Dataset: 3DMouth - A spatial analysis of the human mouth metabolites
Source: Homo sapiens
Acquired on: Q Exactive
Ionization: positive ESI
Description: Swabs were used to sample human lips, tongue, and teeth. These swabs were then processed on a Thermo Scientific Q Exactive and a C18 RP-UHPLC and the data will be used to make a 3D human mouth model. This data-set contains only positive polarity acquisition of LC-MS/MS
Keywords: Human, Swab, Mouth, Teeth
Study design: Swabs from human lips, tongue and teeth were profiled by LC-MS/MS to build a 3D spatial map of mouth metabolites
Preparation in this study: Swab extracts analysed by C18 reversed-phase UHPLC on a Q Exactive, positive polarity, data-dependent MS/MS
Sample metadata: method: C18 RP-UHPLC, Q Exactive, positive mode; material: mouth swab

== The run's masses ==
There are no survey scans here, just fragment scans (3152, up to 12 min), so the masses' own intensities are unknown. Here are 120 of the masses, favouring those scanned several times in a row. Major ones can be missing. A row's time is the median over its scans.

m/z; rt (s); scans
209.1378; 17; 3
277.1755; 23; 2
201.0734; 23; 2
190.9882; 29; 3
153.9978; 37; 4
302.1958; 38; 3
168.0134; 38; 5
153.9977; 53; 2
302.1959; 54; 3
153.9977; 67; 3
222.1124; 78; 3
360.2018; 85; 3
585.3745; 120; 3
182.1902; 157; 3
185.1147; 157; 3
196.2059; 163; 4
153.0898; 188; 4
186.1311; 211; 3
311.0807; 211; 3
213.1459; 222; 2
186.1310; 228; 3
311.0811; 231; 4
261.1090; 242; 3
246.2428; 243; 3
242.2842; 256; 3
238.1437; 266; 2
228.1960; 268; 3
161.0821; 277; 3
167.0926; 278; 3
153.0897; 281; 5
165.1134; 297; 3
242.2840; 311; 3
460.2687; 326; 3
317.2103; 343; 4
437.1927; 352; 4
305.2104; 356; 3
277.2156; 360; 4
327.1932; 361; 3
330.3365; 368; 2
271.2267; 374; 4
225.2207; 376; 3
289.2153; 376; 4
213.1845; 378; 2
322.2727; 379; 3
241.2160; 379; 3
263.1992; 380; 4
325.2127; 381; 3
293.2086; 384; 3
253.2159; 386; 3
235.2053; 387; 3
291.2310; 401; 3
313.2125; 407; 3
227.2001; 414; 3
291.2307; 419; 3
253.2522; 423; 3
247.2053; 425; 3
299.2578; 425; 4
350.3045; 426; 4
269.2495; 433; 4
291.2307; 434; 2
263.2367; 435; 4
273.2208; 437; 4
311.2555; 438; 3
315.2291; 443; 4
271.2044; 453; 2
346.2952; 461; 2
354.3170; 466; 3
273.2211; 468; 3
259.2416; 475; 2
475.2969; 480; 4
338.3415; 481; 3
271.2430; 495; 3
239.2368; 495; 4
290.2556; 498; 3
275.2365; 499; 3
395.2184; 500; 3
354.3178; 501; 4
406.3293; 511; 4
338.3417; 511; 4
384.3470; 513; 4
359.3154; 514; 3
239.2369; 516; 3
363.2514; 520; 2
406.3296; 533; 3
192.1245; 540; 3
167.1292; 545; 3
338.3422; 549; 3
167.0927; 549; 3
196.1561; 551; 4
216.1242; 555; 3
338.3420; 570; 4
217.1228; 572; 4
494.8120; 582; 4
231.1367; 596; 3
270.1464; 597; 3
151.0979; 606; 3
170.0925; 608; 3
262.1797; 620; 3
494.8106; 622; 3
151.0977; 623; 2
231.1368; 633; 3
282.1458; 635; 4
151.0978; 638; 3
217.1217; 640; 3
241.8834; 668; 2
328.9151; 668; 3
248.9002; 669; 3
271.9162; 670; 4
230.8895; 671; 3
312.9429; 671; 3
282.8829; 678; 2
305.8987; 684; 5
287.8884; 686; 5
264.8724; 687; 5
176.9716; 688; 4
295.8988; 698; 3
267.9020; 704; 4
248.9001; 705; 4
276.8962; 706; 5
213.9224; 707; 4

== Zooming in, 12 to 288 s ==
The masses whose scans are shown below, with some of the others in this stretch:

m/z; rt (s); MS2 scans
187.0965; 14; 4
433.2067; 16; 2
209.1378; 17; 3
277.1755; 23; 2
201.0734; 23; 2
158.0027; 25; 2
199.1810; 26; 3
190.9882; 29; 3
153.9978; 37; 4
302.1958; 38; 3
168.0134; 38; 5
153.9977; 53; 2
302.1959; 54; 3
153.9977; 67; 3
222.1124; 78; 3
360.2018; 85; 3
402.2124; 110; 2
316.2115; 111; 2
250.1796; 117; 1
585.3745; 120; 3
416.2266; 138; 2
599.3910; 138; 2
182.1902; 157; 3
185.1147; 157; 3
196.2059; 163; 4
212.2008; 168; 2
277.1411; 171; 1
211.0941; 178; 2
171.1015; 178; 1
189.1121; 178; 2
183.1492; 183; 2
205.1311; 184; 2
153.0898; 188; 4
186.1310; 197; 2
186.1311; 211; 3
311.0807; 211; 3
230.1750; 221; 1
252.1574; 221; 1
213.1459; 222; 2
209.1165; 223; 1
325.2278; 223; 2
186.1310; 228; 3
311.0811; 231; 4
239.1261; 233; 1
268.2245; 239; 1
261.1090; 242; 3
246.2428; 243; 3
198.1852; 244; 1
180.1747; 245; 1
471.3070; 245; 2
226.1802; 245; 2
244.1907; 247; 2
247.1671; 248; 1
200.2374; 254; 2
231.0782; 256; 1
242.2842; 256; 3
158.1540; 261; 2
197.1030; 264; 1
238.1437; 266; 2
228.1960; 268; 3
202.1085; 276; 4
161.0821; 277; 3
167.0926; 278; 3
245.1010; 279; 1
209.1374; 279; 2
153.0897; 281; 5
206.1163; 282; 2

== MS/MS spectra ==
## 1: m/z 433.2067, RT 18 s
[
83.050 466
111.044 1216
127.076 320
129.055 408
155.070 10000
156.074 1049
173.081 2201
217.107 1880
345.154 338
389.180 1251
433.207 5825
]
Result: Tentatively 1,4,7,14,17,20-hexaoxacyclohexacosane-8,13,21,26-tetrone, O=C1CCCCC(=O)OCCOCCOC(=O)CCCCC(=O)OCCOCCO1 (C20H32O10, [M+H]+). Confidence 0.67. Likely class: Carboxylic acids and derivatives.
Structure candidates for C20H32O10 [M+H]+, most likely first: 1,4,7,14,17,20-hexaoxacyclohexacosane-8,13,21,26-tetrone, O=C1CCCCC(=O)OCCOCCOC(=O)CCCCC(=O)OCCOCCO1, p=0.67 | other, p=0.33
Annotated peaks: m/z 83.050 C5H7O+ | m/z 111.044 C6H7O2+ | m/z 129.055 C6H9O3+ | m/z 155.070 C8H11O3+ | m/z 173.081 C8H13O4+ | m/z 389.180 C18H29O9+ (C2H4O lost) | m/z 433.207 C20H33O10+ (precursor)

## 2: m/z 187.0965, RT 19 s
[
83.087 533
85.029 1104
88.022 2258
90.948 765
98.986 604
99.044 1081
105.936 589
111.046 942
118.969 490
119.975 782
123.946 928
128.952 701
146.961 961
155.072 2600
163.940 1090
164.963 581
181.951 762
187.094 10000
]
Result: Small ions: 99.044 C5H7O2+, 85.029 C4H5O2+.

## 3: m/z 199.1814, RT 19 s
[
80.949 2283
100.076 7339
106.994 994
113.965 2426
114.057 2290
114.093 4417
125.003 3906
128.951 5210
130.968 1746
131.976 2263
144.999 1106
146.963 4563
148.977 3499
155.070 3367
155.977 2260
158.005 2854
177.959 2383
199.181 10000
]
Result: Best ion formula, uncertain: C11H23N2O+. This spectrum alone may not be enough to confirm it. Much of the strong signal is not assigned to this ion.

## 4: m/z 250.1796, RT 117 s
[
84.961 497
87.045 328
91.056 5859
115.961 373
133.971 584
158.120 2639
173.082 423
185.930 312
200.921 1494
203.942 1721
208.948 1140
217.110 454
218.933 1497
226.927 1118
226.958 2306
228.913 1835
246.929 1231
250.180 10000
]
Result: Best ion formula, uncertain: C15H24NO2+. This spectrum alone may not be enough to confirm it.

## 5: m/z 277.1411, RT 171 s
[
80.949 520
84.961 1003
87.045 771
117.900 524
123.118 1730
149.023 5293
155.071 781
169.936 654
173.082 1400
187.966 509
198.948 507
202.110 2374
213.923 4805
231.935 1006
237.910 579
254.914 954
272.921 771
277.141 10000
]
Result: Precursor loses C2H5NO2 to 202.110. Small ions: 173.082 C8H13O4+, 155.071 C8H11O3+, 87.045 C4H7O2+.

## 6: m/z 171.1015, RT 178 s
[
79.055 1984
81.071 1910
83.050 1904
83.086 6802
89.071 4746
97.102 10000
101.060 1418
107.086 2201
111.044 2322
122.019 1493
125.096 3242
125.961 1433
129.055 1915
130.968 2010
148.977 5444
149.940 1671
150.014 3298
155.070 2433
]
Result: C9H15O3+; most likely C9H14O3 as [M+H]+. No structure assigned. Confidence 0.75.
Annotated peaks: m/z 79.055 C6H7+ (C3H8O3 lost) | m/z 83.050 C5H7O+ (C4H8O2 lost) | m/z 83.086 C6H11+ (C3H4O3 lost) | m/z 97.102 C7H13+ (C2H2O3 lost) | m/z 101.060 C5H9O2+ (C4H6O lost) | m/z 107.086 C8H11+ (CH2O2 + H2O lost) | m/z 111.044 C6H7O2+ (C3H8O lost) | m/z 125.096 C8H13O+ (CH2O2 lost) | m/z 129.055 C6H9O3+ (C3H6 lost) | m/z 155.070 C8H11O3+ (CH4 lost)

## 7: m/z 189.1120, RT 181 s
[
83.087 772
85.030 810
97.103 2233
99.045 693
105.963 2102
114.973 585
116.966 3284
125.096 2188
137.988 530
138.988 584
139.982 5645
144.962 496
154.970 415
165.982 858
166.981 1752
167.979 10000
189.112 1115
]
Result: Best ion formula, uncertain: C9H17O4+. Much of the strong signal is not assigned to this ion.

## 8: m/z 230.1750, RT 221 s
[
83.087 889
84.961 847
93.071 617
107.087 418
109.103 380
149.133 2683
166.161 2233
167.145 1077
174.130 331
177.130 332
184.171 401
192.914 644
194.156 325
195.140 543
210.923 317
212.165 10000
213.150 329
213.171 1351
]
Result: Best ion formula, uncertain: C12H24NO3+. This spectrum alone may not be enough to confirm it. Confidence 0.81.
Annotated peaks: m/z 93.071 C7H9+ | m/z 107.087 C8H11+ | m/z 149.133 C11H17+ | m/z 212.165 C12H22NO2+ (H2O lost)

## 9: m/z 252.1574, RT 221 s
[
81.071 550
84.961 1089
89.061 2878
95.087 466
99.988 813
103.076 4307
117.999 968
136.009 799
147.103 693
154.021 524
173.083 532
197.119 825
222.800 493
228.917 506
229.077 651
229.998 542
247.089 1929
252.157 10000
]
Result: The ion is C12H23NNaO3+. Another ion of the same compound would help confirm this.

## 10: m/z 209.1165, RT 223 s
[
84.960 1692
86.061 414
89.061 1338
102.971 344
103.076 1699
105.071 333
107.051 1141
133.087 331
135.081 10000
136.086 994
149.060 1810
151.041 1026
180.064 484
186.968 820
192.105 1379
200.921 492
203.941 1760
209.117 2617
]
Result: The ion is C12H17O3+. A better scan would help confirm this. Confidence 0.97.
Annotated peaks: m/z 103.076 C5H11O2+ (C7H6O lost) | m/z 135.081 C9H11O+ (C3H6O2 lost) | m/z 149.060 C9H9O2+ (C3H8O lost) | m/z 209.117 C12H17O3+ (precursor)

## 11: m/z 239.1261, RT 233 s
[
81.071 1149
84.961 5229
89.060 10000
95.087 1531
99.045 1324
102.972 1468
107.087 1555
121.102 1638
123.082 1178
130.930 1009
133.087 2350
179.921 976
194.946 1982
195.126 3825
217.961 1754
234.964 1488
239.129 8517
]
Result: Best ion formula, uncertain: C11H20NaO4+. Another ion of the same compound would help confirm this.

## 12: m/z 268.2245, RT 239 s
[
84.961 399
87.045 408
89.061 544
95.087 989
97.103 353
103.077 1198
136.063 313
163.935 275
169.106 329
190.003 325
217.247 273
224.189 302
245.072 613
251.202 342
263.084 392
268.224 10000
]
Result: The ion is C14H31NNaO2+. Another ion of the same compound would help confirm this.

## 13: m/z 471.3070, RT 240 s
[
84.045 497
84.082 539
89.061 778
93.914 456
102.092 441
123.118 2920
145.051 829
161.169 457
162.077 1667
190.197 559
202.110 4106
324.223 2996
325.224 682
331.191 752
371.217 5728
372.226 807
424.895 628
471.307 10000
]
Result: Best ion formula, uncertain: C24H43N2O7+. A better scan would help confirm this.

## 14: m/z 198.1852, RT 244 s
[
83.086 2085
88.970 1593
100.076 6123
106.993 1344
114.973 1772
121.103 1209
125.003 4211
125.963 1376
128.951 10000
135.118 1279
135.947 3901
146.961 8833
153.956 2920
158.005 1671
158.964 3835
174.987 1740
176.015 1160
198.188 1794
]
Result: Best ion formula, uncertain: C12H24NO+. Another ion of the same compound would help confirm this. Much of the strong signal is not assigned to this ion.

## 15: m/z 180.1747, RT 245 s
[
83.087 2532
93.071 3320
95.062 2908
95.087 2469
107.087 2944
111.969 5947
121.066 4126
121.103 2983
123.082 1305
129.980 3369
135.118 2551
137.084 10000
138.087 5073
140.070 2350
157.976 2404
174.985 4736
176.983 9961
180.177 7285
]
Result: Precursor loses C2H7N to 135.118, C3H9N to 121.103. Small ions: 95.087 C7H11+.

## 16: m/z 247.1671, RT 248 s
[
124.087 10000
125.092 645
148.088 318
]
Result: The ion is C12H19N6+. A better scan would help confirm this. Confidence 0.93.
Annotated peaks: m/z 124.087 C6H10N3+ (C6H9N3 lost)

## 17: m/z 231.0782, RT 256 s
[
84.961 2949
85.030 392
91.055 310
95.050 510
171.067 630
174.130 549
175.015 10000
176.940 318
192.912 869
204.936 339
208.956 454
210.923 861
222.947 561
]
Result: Best ion formula, uncertain: C12H16KO2+. Another ion of the same compound would help confirm this. Confidence 0.69.
Annotated peaks: m/z 95.050 C6H7O+ (C6H9KO lost) | m/z 175.015 C8H8KO2+ (C4H8 lost)

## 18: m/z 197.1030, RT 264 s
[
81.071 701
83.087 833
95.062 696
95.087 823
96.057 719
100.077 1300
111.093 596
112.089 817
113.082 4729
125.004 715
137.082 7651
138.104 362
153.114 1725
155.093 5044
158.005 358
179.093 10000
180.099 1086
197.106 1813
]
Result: C8H13N4O2+; most likely C8H12N4O2 as [M+H]+. No structure assigned. Confidence 0.94.
Annotated peaks: m/z 111.093 C6H11N2+ (C2H2N2O2 lost) | m/z 113.082 C4H9N4+ (C4H4O2 lost) | m/z 137.082 C6H9N4+ (C2H4O2 lost) | m/z 153.114 C7H13N4+ (CO2 lost) | m/z 155.093 C6H11N4O+ (C2H2O lost) | m/z 179.093 C8H11N4O+ (H2O lost) | m/z 197.106 C8H13N4O2+ (precursor)

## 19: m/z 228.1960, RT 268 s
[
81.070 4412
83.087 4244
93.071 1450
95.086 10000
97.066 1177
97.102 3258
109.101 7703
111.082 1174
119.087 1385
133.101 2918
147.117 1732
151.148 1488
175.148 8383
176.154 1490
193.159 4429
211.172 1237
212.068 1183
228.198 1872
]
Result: The ion is C13H26NO2+. Confidence 1.00. Likely class: Fatty Acyls.
Annotated peaks: m/z 81.070 C6H9+ (C7H17NO2 lost) | m/z 95.086 C7H11+ (C6H15NO2 lost) | m/z 97.066 C6H9O+ (C7H17NO lost) | m/z 97.102 C7H13+ (C6H13NO2 lost) | m/z 109.101 C8H13+ (C5H13NO2 lost) | m/z 133.101 C10H13+ | m/z 147.117 C11H15+ | m/z 151.148 C11H19+ (C2H7NO2 lost) | m/z 175.148 C13H19+ (2 H2O + NH3 lost) | m/z 193.159 C13H21O+ (H2O + NH3 lost) | m/z 228.198 C13H26NO2+ (precursor)

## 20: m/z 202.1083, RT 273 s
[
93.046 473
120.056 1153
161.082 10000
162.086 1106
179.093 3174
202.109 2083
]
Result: The ion is C10H12N5+. A better scan would help confirm this. Confidence 0.97.
Annotated peaks: m/z 120.056 C6H6N3+ (C4H6N2 lost) | m/z 161.082 C8H9N4+ (C2H3N lost) | m/z 202.109 C10H12N5+ (precursor)

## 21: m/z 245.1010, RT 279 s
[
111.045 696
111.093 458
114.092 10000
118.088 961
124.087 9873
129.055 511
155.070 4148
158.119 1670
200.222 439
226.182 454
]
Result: Small ions: 124.087 C6H10N3+, 114.092 C6H12NO+, 111.045 C6H7O2+.

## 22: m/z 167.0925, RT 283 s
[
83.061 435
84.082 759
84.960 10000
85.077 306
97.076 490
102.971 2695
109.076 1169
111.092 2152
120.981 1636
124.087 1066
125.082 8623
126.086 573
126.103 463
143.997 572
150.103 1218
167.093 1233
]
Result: C7H11N4O+; most likely C7H10N4O as [M+H]+. No structure assigned. Much of the strong signal is not assigned to this ion.

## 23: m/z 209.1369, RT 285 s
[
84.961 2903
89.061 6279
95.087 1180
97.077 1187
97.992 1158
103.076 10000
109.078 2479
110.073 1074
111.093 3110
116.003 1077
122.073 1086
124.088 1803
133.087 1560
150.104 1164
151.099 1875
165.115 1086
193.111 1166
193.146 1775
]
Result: C9H21O5+; most likely C9H20O5 as [M+H]+. No structure assigned. Much of the strong signal is not assigned to this ion.

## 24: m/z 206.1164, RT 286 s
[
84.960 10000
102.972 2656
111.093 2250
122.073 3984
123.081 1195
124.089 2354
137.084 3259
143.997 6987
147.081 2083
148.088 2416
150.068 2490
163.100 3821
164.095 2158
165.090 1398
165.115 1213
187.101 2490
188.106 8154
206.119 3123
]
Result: Unknown.

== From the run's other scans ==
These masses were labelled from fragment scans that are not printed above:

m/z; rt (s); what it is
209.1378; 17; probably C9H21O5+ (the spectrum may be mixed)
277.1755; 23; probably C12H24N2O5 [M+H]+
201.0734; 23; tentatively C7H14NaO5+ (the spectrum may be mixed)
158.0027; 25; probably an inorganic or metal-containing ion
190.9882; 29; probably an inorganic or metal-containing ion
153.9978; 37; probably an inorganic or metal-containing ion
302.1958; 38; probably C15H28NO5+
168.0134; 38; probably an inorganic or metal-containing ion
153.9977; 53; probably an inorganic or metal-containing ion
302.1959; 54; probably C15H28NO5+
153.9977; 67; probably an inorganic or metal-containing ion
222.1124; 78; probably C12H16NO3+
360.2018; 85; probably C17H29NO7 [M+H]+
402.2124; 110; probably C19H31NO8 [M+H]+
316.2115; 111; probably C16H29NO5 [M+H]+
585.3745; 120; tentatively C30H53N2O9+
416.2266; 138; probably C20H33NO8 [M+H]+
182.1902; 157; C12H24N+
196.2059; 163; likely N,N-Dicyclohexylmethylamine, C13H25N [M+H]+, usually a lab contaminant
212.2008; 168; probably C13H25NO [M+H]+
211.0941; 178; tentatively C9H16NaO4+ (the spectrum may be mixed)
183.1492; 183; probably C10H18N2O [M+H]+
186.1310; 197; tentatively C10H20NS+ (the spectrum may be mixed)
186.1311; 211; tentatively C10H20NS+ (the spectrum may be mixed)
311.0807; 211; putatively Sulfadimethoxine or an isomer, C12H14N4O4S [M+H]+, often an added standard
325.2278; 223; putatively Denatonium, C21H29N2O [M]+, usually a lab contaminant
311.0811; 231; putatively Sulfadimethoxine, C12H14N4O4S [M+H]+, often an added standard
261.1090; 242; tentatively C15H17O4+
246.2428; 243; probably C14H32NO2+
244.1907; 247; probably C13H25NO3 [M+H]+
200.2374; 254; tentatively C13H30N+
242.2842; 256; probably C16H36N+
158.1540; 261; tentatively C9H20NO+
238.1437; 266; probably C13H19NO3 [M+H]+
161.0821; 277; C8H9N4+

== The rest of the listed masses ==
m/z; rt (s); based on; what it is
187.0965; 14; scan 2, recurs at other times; unknown (perhaps background, or a peak's tail)
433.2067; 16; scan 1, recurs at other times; tentatively 1,4,7,14,17,20-hexaoxacyclohexacosane-8,13,21,26-tetrone, C20H32O10 [M+H]+, usually a lab contaminant (perhaps background, or a peak's tail)
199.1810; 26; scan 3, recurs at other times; tentatively C11H23N2O+ (the spectrum may be mixed) (perhaps background, or a peak's tail)
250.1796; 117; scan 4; tentatively C15H24NO2+
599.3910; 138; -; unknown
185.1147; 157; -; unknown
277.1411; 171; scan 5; unknown
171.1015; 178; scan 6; probably C9H14O3 [M+H]+
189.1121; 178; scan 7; tentatively C9H17O4+ (the spectrum may be mixed)
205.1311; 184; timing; probably [M+Na]+ of the molecule that gives 183.1492 (C10H18N2O)
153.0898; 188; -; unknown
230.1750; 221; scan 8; tentatively C12H24NO3+
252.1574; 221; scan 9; probably C12H23NNaO3+
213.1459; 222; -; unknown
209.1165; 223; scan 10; probably C12H17O3+
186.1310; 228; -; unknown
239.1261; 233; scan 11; tentatively C11H20NaO4+
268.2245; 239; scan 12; probably C14H31NNaO2+
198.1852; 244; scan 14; tentatively C12H24NO+ (the spectrum may be mixed)
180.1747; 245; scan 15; unknown
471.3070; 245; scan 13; tentatively C24H43N2O7+
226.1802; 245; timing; probably [M+H-H2O]+ of the molecule that gives 244.1907 (C13H25NO3)
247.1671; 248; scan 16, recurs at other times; probably C12H19N6+ (perhaps background, or a peak's tail)
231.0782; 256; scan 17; tentatively C12H16KO2+
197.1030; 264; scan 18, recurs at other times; probably C8H12N4O2 [M+H]+ (perhaps background, or a peak's tail)
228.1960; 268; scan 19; C13H26NO2+
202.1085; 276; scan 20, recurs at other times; probably C10H12N5+ (perhaps background, or a peak's tail)
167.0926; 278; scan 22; probably C7H10N4O [M+H]+ (the spectrum may be mixed)
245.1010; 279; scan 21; unknown
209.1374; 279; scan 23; probably C9H20O5 [M+H]+ (the spectrum may be mixed)
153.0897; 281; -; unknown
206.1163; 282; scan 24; unknown

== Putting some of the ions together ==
- At 183 s, 2 masses probably come from one molecule, C10H18N2O: 183.1492 [M+H]+ and 205.1311 [M+Na]+.
- At 247 s, 2 masses probably come from one molecule, C13H25NO3: 244.1907 [M+H]+ and 226.1802 [M+H-H2O]+.